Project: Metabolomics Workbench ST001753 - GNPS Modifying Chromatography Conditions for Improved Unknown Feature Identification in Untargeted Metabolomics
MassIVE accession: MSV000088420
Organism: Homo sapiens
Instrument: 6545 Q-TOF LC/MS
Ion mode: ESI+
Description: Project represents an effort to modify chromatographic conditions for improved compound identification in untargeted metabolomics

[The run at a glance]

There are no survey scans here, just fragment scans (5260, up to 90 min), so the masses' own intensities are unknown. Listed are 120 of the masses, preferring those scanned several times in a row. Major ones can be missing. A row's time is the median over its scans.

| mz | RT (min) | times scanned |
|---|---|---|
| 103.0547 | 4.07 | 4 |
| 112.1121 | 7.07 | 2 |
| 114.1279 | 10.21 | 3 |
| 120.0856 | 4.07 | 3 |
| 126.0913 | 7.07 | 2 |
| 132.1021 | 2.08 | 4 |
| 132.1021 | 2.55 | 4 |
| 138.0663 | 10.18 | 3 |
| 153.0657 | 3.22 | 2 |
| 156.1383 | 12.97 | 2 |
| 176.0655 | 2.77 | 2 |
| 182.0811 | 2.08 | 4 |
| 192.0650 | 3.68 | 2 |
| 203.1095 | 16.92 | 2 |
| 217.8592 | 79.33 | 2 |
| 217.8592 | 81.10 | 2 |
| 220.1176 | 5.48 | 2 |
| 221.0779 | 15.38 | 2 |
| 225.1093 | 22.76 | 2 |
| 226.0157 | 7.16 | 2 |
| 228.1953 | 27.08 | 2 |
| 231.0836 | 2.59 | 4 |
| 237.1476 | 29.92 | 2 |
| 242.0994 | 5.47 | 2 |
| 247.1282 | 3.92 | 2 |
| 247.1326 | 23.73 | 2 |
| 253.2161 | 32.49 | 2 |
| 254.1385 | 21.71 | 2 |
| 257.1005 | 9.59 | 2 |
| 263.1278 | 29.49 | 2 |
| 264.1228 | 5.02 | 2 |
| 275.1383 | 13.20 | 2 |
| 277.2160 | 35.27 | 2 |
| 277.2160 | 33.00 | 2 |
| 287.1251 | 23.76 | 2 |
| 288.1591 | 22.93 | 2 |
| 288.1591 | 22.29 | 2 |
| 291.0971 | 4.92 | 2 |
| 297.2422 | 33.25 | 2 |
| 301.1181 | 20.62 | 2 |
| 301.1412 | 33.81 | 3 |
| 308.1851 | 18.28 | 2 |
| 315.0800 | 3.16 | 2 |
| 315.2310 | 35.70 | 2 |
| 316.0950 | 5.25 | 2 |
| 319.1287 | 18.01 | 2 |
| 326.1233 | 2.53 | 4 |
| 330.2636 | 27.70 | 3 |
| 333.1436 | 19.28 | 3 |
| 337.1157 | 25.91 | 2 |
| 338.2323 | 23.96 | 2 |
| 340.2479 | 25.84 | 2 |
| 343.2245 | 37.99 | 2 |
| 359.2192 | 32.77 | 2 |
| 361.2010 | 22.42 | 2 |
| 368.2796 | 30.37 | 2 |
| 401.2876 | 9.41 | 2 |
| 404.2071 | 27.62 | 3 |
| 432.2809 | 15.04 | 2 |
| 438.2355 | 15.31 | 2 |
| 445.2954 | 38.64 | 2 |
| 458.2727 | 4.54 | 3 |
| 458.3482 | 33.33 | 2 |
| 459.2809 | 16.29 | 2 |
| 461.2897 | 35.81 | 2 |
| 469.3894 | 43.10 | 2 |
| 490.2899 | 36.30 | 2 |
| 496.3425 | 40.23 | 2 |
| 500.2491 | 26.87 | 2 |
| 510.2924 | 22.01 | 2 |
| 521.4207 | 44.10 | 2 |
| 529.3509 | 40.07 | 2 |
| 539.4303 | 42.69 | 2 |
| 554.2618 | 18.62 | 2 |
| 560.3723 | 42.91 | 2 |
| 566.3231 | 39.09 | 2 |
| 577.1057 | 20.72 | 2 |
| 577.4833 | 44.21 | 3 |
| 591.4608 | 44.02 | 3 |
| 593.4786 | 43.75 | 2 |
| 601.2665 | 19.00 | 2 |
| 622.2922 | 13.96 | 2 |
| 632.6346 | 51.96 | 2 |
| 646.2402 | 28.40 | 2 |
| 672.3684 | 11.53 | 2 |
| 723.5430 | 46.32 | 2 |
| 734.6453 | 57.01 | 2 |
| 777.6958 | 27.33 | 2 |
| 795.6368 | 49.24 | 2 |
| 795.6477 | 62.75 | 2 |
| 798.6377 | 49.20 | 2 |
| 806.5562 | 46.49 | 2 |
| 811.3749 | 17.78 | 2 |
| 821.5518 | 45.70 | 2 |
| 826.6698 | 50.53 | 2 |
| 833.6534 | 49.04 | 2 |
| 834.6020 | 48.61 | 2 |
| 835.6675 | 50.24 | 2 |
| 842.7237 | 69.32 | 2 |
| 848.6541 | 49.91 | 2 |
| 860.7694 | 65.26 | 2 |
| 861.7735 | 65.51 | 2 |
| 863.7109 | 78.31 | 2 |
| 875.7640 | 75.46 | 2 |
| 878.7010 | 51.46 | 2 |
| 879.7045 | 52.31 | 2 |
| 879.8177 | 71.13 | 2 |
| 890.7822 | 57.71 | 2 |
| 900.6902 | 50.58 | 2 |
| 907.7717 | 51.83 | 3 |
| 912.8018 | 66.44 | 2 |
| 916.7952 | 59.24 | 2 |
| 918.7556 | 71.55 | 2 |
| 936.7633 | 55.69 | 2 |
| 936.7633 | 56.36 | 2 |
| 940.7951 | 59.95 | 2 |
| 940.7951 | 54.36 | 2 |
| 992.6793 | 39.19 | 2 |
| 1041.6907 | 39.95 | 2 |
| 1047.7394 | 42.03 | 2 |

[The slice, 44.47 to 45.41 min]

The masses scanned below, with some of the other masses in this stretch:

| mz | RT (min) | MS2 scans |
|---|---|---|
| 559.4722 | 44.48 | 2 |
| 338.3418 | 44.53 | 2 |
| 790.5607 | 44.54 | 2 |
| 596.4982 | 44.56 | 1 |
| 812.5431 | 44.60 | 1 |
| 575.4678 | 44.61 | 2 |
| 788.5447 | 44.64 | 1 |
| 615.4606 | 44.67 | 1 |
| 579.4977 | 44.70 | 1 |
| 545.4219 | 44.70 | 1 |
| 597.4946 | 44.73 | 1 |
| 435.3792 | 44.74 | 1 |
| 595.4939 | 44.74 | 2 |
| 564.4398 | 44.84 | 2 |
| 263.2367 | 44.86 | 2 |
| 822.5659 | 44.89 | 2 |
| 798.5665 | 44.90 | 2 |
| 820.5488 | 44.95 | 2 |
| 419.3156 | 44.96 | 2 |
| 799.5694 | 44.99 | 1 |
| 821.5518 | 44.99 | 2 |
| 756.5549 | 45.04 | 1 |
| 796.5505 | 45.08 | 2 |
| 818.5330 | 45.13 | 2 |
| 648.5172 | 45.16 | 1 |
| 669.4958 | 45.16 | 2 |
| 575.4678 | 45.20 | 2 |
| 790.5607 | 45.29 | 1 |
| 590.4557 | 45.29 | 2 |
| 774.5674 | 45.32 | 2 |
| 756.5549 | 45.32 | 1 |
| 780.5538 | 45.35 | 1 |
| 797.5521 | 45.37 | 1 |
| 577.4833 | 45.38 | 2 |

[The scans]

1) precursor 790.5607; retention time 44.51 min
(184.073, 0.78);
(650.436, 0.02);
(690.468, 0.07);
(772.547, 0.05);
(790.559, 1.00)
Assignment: Likely formula C42H80NO10P ([M+H]+, ion C42H81NO10P+). Likely class: Glycerophospholipids.
Peak formulas, by exact mass: 184.073 = C5H15NO4P+; 690.468 = C36H69NO9P+; 772.547 = C42H79NO9P+ (H2O lost); 790.559 = C42H81NO10P+ (precursor)

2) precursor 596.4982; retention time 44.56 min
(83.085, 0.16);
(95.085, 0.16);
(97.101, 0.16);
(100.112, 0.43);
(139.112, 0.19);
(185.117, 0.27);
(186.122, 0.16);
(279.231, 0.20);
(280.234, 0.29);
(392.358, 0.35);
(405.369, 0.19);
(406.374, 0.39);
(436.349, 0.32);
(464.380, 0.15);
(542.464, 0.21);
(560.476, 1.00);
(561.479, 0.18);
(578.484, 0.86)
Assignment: Mass differences fit 2 H2O to 560.476, 3 H2O to 542.464. Small ions: 139.112 C9H15O+, 100.112 C6H14N+, 97.101 C7H13+, 95.085 C7H11+, 83.085 C6H11+. No confident formula. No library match.

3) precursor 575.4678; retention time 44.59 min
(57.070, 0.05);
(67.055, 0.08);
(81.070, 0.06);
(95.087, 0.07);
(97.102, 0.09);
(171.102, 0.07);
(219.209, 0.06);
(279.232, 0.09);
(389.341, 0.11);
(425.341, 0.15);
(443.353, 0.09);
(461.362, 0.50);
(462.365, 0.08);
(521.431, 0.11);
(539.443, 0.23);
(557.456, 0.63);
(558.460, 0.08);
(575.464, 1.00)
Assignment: Composition C36H63O5+; not identified further.
Peak formulas, by exact mass: 57.070 = C4H9+; 81.070 = C6H9+; 171.102 = C9H15O3+; 279.232 = C18H31O2+; 389.341 = C26H45O2+; 443.353 = C29H47O3+; 461.362 = C29H49O4+; 539.443 = C36H59O3+ (2 H2O lost); 557.456 = C36H61O4+ (H2O lost); 575.464 = C36H63O5+ (precursor)

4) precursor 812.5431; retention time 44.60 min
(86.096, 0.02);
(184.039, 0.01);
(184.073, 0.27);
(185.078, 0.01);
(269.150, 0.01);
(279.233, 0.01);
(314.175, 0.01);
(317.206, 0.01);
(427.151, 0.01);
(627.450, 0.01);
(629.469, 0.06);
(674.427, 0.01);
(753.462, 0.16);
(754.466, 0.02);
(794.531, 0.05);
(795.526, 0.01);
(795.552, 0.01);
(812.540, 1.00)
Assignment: Elutes with scan 1, and the two masses fit one molecule, C42H80NO10P, as [M+H]+ there and [M+Na]+ here. Without that clue: Likely formula C44H78NO10P ([M+H]+, ion C44H79NO10P+). Likely class: Glycerophospholipids.
Peak formulas, by exact mass: 86.096 = C5H12N+; 184.039 = C11H6NO2+; 184.073 = C5H15NO4P+; 314.175 = C19H24NO3+; 629.469 = C39H66O4P+; 794.531 = C44H77NO9P+ (H2O lost); 812.540 = C44H79NO10P+ (precursor)

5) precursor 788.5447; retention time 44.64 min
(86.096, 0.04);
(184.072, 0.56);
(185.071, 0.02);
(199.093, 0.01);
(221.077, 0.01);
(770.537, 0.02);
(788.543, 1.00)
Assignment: Likely the lipid PS 36:2 (C42H78NO10P, [M+H]+).
Peak formulas, by exact mass: 86.096 = C5H12N+; 184.072 = C5H15NO4P+; 788.543 = C42H79NO10P+ (precursor)

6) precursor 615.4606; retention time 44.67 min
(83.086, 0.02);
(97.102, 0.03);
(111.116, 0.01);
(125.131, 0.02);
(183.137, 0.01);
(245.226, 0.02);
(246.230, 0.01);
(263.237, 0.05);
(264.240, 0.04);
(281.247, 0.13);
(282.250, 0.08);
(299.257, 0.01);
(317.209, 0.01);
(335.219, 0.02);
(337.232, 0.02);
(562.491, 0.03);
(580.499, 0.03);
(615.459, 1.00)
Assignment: Small ions: 111.116 C8H15+, 97.102 C7H13+, 83.086 C6H11+. No confident formula. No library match.

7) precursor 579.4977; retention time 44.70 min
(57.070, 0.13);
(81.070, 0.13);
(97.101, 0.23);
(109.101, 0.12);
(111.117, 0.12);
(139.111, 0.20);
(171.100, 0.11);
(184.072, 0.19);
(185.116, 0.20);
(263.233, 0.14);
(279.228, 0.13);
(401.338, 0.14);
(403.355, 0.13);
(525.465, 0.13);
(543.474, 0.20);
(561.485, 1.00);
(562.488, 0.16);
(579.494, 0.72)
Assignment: Tentative composition C36H67O5+.
Peak formulas, by exact mass: 57.070 = C4H9+; 81.070 = C6H9+; 97.101 = C7H13+; 109.101 = C8H13+; 111.117 = C8H15+; 139.111 = C9H15O+; 171.100 = C9H15O3+; 403.355 = C27H47O2+; 525.465 = C36H61O2+ (3 H2O lost); 543.474 = C36H63O3+ (2 H2O lost); 561.485 = C36H65O4+ (H2O lost); 579.494 = C36H67O5+ (precursor)

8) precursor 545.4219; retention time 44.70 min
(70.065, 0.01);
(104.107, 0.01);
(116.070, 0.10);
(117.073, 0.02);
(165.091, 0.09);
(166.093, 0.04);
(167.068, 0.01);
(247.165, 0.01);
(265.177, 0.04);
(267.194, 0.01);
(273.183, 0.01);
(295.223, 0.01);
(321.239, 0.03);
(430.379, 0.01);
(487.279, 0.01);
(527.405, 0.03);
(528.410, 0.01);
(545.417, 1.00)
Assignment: Small ions: 165.091 C10H13O2+, 116.070 C5H10NO2+, 104.107 C5H14NO+, 70.065 C4H8N+. No confident formula. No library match.

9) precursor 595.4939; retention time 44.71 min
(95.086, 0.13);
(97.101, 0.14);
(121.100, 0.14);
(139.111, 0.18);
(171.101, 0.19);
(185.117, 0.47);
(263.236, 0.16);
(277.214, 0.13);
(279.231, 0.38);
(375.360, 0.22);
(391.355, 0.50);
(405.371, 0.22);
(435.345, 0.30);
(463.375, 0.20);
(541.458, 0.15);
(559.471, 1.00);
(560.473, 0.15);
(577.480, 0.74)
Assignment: Tentative composition C36H67O6+.
Peak formulas, by exact mass: 95.086 = C7H11+; 97.101 = C7H13+; 121.100 = C9H13+; 139.111 = C9H15O+; 171.101 = C9H15O3+; 185.117 = C10H17O3+; 263.236 = C18H31O+; 277.214 = C18H29O2+; 279.231 = C18H31O2+; 375.360 = C26H47O+; 391.355 = C26H47O2+; 405.371 = C27H49O2+; 435.345 = C27H47O4+; 463.375 = C29H51O4+; 541.458 = C36H61O3+ (3 H2O lost); 559.471 = C36H63O4+ (2 H2O lost); 577.480 = C36H65O5+ (H2O lost)

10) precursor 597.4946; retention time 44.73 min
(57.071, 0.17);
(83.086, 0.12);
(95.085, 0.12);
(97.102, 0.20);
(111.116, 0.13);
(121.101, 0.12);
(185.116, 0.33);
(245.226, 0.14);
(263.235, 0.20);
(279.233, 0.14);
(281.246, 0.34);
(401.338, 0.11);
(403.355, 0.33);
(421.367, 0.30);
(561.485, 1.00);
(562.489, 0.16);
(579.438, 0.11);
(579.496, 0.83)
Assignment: Small ions: 121.101 C9H13+, 111.116 C8H15+, 97.102 C7H13+, 95.085 C7H11+, 83.086 C6H11+. No confident formula. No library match.

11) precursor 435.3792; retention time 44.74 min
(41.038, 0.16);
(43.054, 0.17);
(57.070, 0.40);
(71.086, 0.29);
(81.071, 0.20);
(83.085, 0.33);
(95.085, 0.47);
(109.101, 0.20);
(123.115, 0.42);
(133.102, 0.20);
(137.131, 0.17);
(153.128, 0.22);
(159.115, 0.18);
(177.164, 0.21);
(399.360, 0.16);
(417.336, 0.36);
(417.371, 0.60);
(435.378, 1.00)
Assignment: Small ions: 109.101 C8H13+, 95.085 C7H11+, 83.085 C6H11+, 71.086 C5H11+, 57.070 C4H9+, 43.054 C3H7+, 41.038 C3H5+. No confident formula. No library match.

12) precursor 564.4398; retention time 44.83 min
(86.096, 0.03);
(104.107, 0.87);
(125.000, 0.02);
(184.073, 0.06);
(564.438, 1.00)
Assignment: Likely formula C30H62NO6P ([M+H]+, ion C30H63NO6P+). Likely class: Glycerophospholipids.
Peak formulas, by exact mass: 104.107 = C5H14NO+; 184.073 = C5H15NO4P+; 564.438 = C30H63NO6P+ (precursor)

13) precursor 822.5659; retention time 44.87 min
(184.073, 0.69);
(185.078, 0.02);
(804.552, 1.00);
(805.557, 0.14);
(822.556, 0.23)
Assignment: Likely the lipid PC 38:6;O (C46H80NO9P, [M+H]+).
Peak formulas, by exact mass: 184.073 = C5H15NO4P+; 804.552 = C46H79NO8P+ (H2O lost); 822.556 = C46H81NO9P+ (precursor)

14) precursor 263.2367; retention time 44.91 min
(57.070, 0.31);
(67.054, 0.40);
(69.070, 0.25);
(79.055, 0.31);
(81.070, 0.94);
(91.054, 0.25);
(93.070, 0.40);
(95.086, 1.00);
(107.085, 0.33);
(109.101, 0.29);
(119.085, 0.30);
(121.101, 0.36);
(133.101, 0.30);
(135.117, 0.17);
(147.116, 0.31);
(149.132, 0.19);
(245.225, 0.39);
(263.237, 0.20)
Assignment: Composition C18H31O+; not identified further. Likely class: Fatty Acyls.
Peak formulas, by exact mass: 57.070 = C4H9+; 67.054 = C5H7+; 69.070 = C5H9+; 79.055 = C6H7+; 81.070 = C6H9+; 91.054 = C7H7+; 93.070 = C7H9+; 95.086 = C7H11+; 107.085 = C8H11+; 109.101 = C8H13+; 119.085 = C9H11+; 121.101 = C9H13+; 133.101 = C10H13+; 135.117 = C10H15+; 147.116 = C11H15+; 149.132 = C11H17+; 245.225 = C18H29+ (H2O lost); 263.237 = C18H31O+ (precursor)

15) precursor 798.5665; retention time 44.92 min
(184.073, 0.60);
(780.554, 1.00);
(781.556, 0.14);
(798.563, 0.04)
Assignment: Lipid PC 36:4;O (C44H80NO9P, [M+H]+); chains and positions are not fixed.
Peak formulas, by exact mass: 184.073 = C5H15NO4P+; 780.554 = C44H79NO8P+ (H2O lost); 798.563 = C44H81NO9P+ (precursor)

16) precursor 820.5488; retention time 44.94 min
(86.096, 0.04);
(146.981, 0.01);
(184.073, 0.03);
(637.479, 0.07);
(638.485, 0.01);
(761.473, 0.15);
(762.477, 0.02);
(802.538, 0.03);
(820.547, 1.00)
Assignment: Elutes with scan 15, and together they fit one molecule, C44H80NO9P, as [M+H]+ there and [M+Na]+ here. That would make the ion C44H80NNaO9P+.
Peak formulas, by exact mass: 86.096 = C5H12N+; 146.981 = C2H5NaO4P+; 761.473 = C41H71NaO9P+ (C3H9N lost); 820.547 = C44H80NNaO9P+ (precursor)

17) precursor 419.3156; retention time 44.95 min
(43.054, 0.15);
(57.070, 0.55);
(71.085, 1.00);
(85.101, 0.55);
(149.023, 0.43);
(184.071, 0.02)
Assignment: C26H42O4, seen as [M+H]+. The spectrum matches Bis(3,5,5-trimethylhexyl) phthalate, CC(CCOC(=O)c1ccccc1C(=O)OCCC(C)CC(C)(C)C)CC(C)(C)C (MSI level 2). Could also be Maxacalcitol (C=C1C(=CC=C2CCCC3(C)C2CCC3C(C)OCCC(C)(C)O)CC(O)CC1O).
Peak formulas, by exact mass: 43.054 = C3H7+; 57.070 = C4H9+; 71.085 = C5H11+; 85.101 = C6H13+; 149.023 = C8H5O3+

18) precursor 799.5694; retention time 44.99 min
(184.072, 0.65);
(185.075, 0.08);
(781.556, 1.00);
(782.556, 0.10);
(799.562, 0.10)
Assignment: Tentative composition C44H81NO9P+. The selected precursor is its M+1 isotope peak.

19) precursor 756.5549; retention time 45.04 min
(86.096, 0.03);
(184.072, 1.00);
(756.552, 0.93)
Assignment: Likely formula C42H78NO8P ([M+H]+, ion C42H79NO8P+). Likely class: Glycerophospholipids.
Peak formulas, by exact mass: 184.072 = C5H15NO4P+; 756.552 = C42H79NO8P+ (precursor)

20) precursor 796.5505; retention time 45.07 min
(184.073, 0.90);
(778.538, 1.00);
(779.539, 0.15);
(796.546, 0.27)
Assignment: Likely the lipid PC 36:5;O (C44H78NO9P, [M+H]+).
Peak formulas, by exact mass: 184.073 = C5H15NO4P+; 778.538 = C44H77NO8P+ (H2O lost); 796.546 = C44H79NO9P+ (precursor)

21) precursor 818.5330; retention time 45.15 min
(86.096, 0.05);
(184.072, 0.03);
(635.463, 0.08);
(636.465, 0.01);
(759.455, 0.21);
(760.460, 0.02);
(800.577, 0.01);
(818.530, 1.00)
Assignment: Elutes with scan 20, and together they fit one molecule, C44H78NO9P, as [M+H]+ there and [M+Na]+ here. A weak lead: PC 36:5;O, C44H78NO9P, [M+Na]+. This ion alone may not settle the call.
Peak formulas, by exact mass: 86.096 = C5H12N+; 759.455 = C41H69NaO9P+ (C3H9N lost); 818.530 = C44H78NNaO9P+ (precursor)

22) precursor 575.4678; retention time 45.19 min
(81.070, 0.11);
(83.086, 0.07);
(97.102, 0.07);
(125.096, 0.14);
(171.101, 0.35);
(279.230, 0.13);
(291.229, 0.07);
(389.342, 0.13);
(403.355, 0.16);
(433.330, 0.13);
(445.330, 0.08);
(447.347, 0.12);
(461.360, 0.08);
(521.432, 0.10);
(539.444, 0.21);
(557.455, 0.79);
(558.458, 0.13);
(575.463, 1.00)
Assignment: Composition C36H63O5+; not identified further.
Peak formulas, by exact mass: 81.070 = C6H9+; 83.086 = C6H11+; 97.102 = C7H13+; 125.096 = C8H13O+; 171.101 = C9H15O3+; 279.230 = C18H31O2+; 389.342 = C26H45O2+; 403.355 = C27H47O2+; 433.330 = C27H45O4+; 445.330 = C28H45O4+; 447.347 = C28H47O4+; 461.360 = C29H49O4+; 521.432 = C36H57O2+ (3 H2O lost); 539.444 = C36H59O3+ (2 H2O lost); 557.455 = C36H61O4+ (H2O lost); 575.463 = C36H63O5+ (precursor)

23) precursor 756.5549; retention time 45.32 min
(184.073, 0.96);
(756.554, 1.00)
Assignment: Likely formula C42H78NO8P ([M+H]+, ion C42H79NO8P+). Likely class: Glycerophospholipids.
Peak formulas, by exact mass: 184.073 = C5H15NO4P+; 756.554 = C42H79NO8P+ (precursor)

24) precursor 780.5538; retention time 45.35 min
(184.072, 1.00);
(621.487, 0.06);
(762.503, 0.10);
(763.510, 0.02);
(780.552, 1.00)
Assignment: Level 3: PC 36:5 | C44H78NO8P | [M+H]+.
Peak formulas, by exact mass: 184.072 = C5H15NO4P+; 780.552 = C44H79NO8P+ (precursor)

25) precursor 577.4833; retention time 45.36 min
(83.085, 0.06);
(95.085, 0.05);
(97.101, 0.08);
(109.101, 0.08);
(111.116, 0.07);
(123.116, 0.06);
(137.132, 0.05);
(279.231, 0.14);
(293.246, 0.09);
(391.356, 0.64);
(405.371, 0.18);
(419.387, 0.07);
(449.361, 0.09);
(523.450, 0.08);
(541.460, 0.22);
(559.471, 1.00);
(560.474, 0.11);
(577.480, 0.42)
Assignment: Tentative composition C36H65O5+.
Peak formulas, by exact mass: 83.085 = C6H11+; 95.085 = C7H11+; 97.101 = C7H13+; 109.101 = C8H13+; 111.116 = C8H15+; 123.116 = C9H15+; 137.132 = C10H17+; 279.231 = C18H31O2+; 293.246 = C19H33O2+; 391.356 = C26H47O2+; 405.371 = C27H49O2+; 419.387 = C28H51O2+; 449.361 = C28H49O4+; 523.450 = C36H59O2+ (3 H2O lost); 541.460 = C36H61O3+ (2 H2O lost); 559.471 = C36H63O4+ (H2O lost); 577.480 = C36H65O5+ (precursor)

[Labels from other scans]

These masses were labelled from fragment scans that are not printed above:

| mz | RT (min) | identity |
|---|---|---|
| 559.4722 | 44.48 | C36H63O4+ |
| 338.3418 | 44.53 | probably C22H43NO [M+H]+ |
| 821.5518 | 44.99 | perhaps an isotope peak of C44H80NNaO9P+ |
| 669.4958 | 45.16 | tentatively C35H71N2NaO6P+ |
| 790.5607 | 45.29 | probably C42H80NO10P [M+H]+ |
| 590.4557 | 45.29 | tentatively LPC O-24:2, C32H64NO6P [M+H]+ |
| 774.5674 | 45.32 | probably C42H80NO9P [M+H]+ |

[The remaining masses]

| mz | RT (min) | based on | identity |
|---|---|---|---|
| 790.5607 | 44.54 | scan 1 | probably C42H80NO10P [M+H]+ |
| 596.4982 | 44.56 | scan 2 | unknown |
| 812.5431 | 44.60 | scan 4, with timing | probably C44H78NO10P [M+H]+, though it may just be [M+Na]+ of the molecule that gives 790.5607 (C42H80NO10P) |
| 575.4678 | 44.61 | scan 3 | C36H63O5+ |
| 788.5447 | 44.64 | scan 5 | likely PS 36:2, C42H78NO10P [M+H]+ |
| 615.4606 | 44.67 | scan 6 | unknown |
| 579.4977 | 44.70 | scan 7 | tentatively C36H67O5+ |
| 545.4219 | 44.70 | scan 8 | unknown |
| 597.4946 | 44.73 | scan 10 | unknown |
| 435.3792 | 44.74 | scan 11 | unknown |
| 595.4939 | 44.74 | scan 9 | tentatively C36H67O6+ |
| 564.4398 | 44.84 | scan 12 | probably C30H62NO6P [M+H]+ |
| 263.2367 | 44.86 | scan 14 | C18H31O+ |
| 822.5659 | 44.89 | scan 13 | likely PC 38:6;O, C46H80NO9P [M+H]+ |
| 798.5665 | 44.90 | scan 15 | PC 36:4;O, C44H80NO9P [M+H]+ |
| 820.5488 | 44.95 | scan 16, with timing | probably [M+Na]+ of the molecule that gives 798.5665 (PC 36:4;O) |
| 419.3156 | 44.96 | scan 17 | putatively Bis(3,5,5-trimethylhexyl) phthalate or an isomer, C26H42O4 [M+H]+, usually a lab contaminant |
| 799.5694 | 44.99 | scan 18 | perhaps an isotope peak of C44H81NO9P+ |
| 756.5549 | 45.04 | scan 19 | probably C42H78NO8P [M+H]+ |
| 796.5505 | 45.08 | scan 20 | likely PC 36:5;O, C44H78NO9P [M+H]+ |
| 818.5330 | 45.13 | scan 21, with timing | probably [M+Na]+ of the molecule that gives 796.5505 (likely PC 36:5;O) |
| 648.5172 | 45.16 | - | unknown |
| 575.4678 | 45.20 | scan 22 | C36H63O5+ |
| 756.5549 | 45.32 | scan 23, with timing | probably [M+H-H2O]+ of the molecule that gives 774.5674 (C42H80NO9P) |
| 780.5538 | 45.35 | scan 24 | PC 36:5, C44H78NO8P [M+H]+ |
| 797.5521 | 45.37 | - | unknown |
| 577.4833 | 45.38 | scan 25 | tentatively C36H65O5+ |

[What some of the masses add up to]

- At 44.90 min, 2 masses probably come from one molecule, PC 36:4;O (C44H80NO9P): 798.5665 [M+H]+ and 820.5488 [M+Na]+.
- At 45.08 min, 2 masses probably come from one molecule, likely PC 36:5;O (C44H78NO9P): 796.5505 [M+H]+ and 818.5330 [M+Na]+.
- At 45.32 min, 2 masses probably come from one molecule, C42H80NO9P: 774.5674 [M+H]+ and 756.5549 [M+H-H2O]+.